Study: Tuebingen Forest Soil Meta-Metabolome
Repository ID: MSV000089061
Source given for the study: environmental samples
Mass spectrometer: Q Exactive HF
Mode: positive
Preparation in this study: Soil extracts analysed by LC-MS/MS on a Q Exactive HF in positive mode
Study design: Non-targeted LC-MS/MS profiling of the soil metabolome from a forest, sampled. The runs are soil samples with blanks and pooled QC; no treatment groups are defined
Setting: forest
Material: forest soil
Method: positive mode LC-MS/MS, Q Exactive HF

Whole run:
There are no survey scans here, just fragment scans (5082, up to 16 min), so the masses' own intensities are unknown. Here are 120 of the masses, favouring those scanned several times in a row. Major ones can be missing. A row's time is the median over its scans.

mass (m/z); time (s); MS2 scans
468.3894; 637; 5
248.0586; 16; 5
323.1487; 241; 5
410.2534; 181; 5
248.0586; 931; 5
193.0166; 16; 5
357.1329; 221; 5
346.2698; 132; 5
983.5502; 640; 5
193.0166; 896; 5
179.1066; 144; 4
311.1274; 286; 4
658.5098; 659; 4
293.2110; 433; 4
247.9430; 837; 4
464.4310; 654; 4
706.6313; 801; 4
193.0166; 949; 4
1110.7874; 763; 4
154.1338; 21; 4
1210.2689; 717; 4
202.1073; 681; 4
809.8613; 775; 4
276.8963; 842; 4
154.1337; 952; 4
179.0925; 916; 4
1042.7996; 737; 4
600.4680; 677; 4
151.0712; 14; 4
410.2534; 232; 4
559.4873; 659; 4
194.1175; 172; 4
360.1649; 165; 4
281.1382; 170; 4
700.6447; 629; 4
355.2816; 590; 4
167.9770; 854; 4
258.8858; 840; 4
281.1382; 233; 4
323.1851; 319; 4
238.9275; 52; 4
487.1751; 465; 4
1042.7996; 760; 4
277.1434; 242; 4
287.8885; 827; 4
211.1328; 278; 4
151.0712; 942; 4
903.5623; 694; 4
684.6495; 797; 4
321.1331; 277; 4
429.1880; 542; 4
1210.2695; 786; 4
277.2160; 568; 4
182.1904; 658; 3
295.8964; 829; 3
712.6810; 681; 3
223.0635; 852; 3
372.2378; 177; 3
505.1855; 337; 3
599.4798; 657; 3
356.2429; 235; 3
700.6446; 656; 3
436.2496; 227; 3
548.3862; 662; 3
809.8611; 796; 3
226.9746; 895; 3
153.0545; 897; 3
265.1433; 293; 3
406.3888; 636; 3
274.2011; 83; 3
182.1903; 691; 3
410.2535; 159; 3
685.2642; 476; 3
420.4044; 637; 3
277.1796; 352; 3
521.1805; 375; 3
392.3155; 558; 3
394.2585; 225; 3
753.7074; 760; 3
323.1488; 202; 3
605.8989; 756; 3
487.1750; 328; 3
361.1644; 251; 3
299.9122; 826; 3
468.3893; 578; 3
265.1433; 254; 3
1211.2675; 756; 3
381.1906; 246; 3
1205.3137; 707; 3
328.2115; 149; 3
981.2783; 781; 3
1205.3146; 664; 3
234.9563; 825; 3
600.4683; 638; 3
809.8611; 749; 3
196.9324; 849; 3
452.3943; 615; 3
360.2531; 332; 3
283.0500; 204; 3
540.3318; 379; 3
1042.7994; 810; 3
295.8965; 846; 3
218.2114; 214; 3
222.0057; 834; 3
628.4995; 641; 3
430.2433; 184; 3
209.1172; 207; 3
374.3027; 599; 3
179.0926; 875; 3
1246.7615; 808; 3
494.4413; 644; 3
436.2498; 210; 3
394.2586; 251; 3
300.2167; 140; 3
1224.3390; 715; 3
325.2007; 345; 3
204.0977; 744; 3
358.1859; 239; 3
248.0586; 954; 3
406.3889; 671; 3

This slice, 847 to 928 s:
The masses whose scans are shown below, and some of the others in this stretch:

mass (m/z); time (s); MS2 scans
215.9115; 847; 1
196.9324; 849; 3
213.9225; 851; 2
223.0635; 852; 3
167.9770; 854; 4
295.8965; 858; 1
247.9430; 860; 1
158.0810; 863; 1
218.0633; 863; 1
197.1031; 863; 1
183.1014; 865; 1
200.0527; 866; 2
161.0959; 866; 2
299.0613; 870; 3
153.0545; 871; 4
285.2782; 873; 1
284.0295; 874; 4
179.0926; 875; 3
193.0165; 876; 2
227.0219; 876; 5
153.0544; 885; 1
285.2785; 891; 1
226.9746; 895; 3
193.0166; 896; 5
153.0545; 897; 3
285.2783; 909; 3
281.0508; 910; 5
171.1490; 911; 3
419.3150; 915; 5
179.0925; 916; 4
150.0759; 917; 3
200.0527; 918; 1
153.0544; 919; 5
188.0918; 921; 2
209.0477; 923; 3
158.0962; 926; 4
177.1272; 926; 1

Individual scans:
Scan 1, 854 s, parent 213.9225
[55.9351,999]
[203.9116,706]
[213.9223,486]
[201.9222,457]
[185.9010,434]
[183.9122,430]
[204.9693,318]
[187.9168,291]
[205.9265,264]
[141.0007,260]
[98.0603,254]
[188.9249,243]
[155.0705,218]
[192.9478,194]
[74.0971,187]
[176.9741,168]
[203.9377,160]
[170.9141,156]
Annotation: Reads as inorganic or metal-containing ion.

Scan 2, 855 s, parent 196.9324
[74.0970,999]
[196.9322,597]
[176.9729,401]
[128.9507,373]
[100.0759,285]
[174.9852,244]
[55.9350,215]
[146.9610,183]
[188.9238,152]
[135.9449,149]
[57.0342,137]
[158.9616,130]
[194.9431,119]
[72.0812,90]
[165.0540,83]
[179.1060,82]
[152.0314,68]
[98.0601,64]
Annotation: Unknown.

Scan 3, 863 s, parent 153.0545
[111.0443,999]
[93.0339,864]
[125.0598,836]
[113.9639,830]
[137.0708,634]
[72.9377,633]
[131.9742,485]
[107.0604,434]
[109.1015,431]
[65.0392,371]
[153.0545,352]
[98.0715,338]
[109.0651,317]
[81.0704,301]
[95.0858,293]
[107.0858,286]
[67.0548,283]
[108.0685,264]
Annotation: The ion is C8H9O3+.
Chance of each structure for C8H8O3 [M+H]+: Tetrahydrophthalic anhydride, O=C1OC(=O)C2CC=CCC12, p=0.07; 7-methylidene-3,9-dioxatricyclo[4.3.0.02,4]nonan-8-one, C=C1C(=O)OC2C1CC1OC12, p=0.03; not listed, p=0.90
Assigned peaks: m/z 65.0392 C5H5+ (C3H4O3 lost); m/z 67.0548 C5H7+ (C3H2O3 lost); m/z 81.0704 C6H9+ (C2O3 lost); m/z 93.0339 C6H5O+ (C2H4O2 lost); m/z 109.0651 C7H9O+ (CO2 lost); m/z 111.0443 C6H7O2+ (C2H2O lost); m/z 125.0598 C7H9O2+ (CO lost); m/z 153.0545 C8H9O3+ precursor

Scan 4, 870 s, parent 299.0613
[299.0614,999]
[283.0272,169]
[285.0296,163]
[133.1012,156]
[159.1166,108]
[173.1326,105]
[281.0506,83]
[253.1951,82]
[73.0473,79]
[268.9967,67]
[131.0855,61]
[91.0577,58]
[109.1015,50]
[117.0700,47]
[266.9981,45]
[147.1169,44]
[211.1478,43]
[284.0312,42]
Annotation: Reads as metal adduct ion. This scan alone may not settle the call.

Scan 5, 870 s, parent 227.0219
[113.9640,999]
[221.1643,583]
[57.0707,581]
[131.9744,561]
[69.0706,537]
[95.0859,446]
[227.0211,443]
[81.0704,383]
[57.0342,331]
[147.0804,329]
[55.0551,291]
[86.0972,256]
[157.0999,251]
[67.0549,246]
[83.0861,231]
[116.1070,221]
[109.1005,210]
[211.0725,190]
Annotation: Unknown.

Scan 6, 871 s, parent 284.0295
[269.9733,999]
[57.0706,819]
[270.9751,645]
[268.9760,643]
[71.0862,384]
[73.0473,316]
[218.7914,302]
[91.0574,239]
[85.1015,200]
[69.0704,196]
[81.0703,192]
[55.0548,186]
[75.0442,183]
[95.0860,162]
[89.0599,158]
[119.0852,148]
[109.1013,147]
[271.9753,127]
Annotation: Low-mass fragments fit 81.0703 C6H9+, 75.0442 C3H7O2+, 69.0704 C5H9+.

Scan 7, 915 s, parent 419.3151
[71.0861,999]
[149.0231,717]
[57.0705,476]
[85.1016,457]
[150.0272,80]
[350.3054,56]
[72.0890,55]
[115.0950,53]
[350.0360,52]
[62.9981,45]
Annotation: C26H43O4+; most likely C26H42O4 as [M+H]+. No structure assigned.
Assigned peaks: m/z 57.0705 C4H9+; m/z 71.0861 C5H11+; m/z 85.1016 C6H13+; m/z 149.0231 C8H5O3+

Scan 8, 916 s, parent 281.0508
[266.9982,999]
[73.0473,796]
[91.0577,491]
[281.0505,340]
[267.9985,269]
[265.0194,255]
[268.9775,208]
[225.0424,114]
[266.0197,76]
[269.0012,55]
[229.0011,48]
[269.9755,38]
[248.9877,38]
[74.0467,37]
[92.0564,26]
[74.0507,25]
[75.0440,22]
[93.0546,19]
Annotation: Reads as siloxane background ion.

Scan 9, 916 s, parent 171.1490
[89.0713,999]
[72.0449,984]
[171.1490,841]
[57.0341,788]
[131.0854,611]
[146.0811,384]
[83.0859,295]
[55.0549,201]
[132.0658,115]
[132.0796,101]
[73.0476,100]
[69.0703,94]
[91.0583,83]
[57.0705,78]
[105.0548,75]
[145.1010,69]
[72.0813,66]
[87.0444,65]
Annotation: C9H19N2O+; most likely C9H18N2O as [M+H]+. No structure assigned.
Assigned peaks: m/z 55.0549 C4H7+; m/z 57.0341 C3H5O+; m/z 57.0705 C4H9+; m/z 69.0703 C5H9+; m/z 72.0449 C3H6NO+ (C6H13N lost); m/z 72.0813 C4H10N+ (C5H9NO lost); m/z 83.0859 C6H11+ (C3H8N2O lost); m/z 89.0713 C3H9N2O+ (C6H10 lost); m/z 171.1490 C9H19N2O+ precursor

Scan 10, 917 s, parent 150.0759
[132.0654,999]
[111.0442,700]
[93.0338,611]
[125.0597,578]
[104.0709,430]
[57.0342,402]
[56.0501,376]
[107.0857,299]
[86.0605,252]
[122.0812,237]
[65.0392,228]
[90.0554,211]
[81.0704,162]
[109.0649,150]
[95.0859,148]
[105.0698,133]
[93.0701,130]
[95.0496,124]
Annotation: C5H12NO4+; most likely C5H11NO4 as [M+H]+. No structure assigned. Much of the strong signal is not assigned to this ion.

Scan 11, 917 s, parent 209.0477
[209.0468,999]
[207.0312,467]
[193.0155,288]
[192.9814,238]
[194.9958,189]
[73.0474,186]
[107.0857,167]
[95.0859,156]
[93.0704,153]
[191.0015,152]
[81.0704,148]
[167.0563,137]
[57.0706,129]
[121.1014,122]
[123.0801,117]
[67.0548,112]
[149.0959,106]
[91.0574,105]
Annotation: Low-mass fragments fit 93.0704 C7H9+, 81.0704 C6H9+, 67.0548 C5H7+.

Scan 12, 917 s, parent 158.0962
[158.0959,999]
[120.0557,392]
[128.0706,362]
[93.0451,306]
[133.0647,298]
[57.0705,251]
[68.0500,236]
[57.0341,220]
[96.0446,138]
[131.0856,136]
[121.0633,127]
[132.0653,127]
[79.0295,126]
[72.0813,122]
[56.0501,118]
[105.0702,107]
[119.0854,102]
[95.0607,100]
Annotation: Low-mass fragments fit 105.0702 C8H9+, 68.0500 C4H6N+.

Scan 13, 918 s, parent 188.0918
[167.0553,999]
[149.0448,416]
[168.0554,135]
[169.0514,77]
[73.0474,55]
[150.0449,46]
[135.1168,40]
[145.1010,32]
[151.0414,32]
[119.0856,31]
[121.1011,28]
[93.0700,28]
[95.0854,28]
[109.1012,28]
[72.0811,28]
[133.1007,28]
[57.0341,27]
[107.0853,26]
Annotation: Reads as siloxane background ion.

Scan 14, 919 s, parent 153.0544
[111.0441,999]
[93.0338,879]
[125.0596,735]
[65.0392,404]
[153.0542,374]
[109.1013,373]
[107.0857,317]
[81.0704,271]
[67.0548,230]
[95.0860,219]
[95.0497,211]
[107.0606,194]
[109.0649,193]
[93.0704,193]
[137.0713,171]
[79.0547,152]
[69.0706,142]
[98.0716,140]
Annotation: [M+H]+ of C8H8O3, probably Vanillin, COc1cc(C=O)ccc1O.
Chance of each structure: Vanillin, COc1cc(C=O)ccc1O as [M+H]+, p=0.77; methyl 3-formylcyclopenta-2,4-diene-1-carboxylate, COC(=O)C1C=CC(C=O)=C1 as [M+H]+, p=0.06; (4-hydroxy-3-methoxyphenyl)methanediol, COc1cc(C(O)O)ccc1O as [M+H-H2O]+, p=0.03; not listed, p=0.14
Assigned peaks: m/z 65.0392 C5H5+ (C3H4O3 lost); m/z 67.0548 C5H7+ (C3H2O3 lost); m/z 69.0706 C5H9+ (C3O3 lost); m/z 79.0547 C6H7+ (C2H2O3 lost); m/z 81.0704 C6H9+ (C2O3 lost); m/z 93.0338 C6H5O+ (C2H4O2 lost); m/z 95.0497 C6H7O+ (C2H2O2 lost); m/z 109.0649 C7H9O+ (CO2 lost); m/z 111.0441 C6H7O2+ (C2H2O lost); m/z 125.0596 C7H9O2+ (CO lost); m/z 153.0542 C8H9O3+ precursor

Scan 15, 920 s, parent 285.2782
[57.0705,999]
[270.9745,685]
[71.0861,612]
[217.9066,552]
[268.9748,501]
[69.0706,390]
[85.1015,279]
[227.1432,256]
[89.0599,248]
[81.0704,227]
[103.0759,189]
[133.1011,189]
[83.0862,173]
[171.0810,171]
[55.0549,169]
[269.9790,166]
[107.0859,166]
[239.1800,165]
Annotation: C18H37O2+; most likely C18H36O2 as [M+H]+. No structure assigned.
Assigned peaks: m/z 55.0549 C4H7+; m/z 57.0705 C4H9+; m/z 69.0706 C5H9+; m/z 71.0861 C5H11+; m/z 81.0704 C6H9+; m/z 83.0862 C6H11+; m/z 85.1015 C6H13+; m/z 103.0759 C5H11O2+; m/z 107.0859 C8H11+

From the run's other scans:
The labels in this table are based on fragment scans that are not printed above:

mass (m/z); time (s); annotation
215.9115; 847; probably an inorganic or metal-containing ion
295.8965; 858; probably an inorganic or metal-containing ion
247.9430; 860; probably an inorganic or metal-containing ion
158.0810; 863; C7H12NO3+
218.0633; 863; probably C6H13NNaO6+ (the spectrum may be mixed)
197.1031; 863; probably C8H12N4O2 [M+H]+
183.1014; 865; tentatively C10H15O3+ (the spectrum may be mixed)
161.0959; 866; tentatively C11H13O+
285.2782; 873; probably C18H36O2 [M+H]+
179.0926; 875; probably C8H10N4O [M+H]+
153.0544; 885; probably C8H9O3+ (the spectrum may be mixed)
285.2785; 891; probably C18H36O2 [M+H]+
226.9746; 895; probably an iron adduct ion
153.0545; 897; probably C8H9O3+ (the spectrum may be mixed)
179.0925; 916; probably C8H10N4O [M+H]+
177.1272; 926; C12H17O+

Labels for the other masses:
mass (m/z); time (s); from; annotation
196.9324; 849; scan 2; unassigned
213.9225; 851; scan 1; probably an inorganic or metal-containing ion
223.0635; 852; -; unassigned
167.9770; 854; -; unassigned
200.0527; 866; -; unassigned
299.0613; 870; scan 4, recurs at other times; probably a metal adduct ion (perhaps background, or a peak's tail)
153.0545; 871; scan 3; C8H9O3+
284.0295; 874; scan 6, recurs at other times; unassigned (perhaps background, or a peak's tail)
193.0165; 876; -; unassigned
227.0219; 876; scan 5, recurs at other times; unassigned (perhaps background, or a peak's tail)
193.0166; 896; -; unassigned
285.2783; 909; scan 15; probably C18H36O2 [M+H]+
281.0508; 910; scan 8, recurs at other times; probably a siloxane background ion (perhaps background, or a peak's tail)
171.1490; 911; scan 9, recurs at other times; probably C9H18N2O [M+H]+ (perhaps background, or a peak's tail)
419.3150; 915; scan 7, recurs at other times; probably C26H42O4 [M+H]+ (perhaps background, or a peak's tail)
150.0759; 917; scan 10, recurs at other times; probably C5H11NO4 [M+H]+ (the spectrum may be mixed) (perhaps background, or a peak's tail)
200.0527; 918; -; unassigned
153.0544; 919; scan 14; likely Vanillin, C8H8O3 [M+H]+
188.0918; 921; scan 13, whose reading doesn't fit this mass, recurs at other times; unassigned (perhaps background, or a peak's tail)
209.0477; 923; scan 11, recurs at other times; unassigned (perhaps background, or a peak's tail)
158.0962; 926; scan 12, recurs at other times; unassigned (perhaps background, or a peak's tail)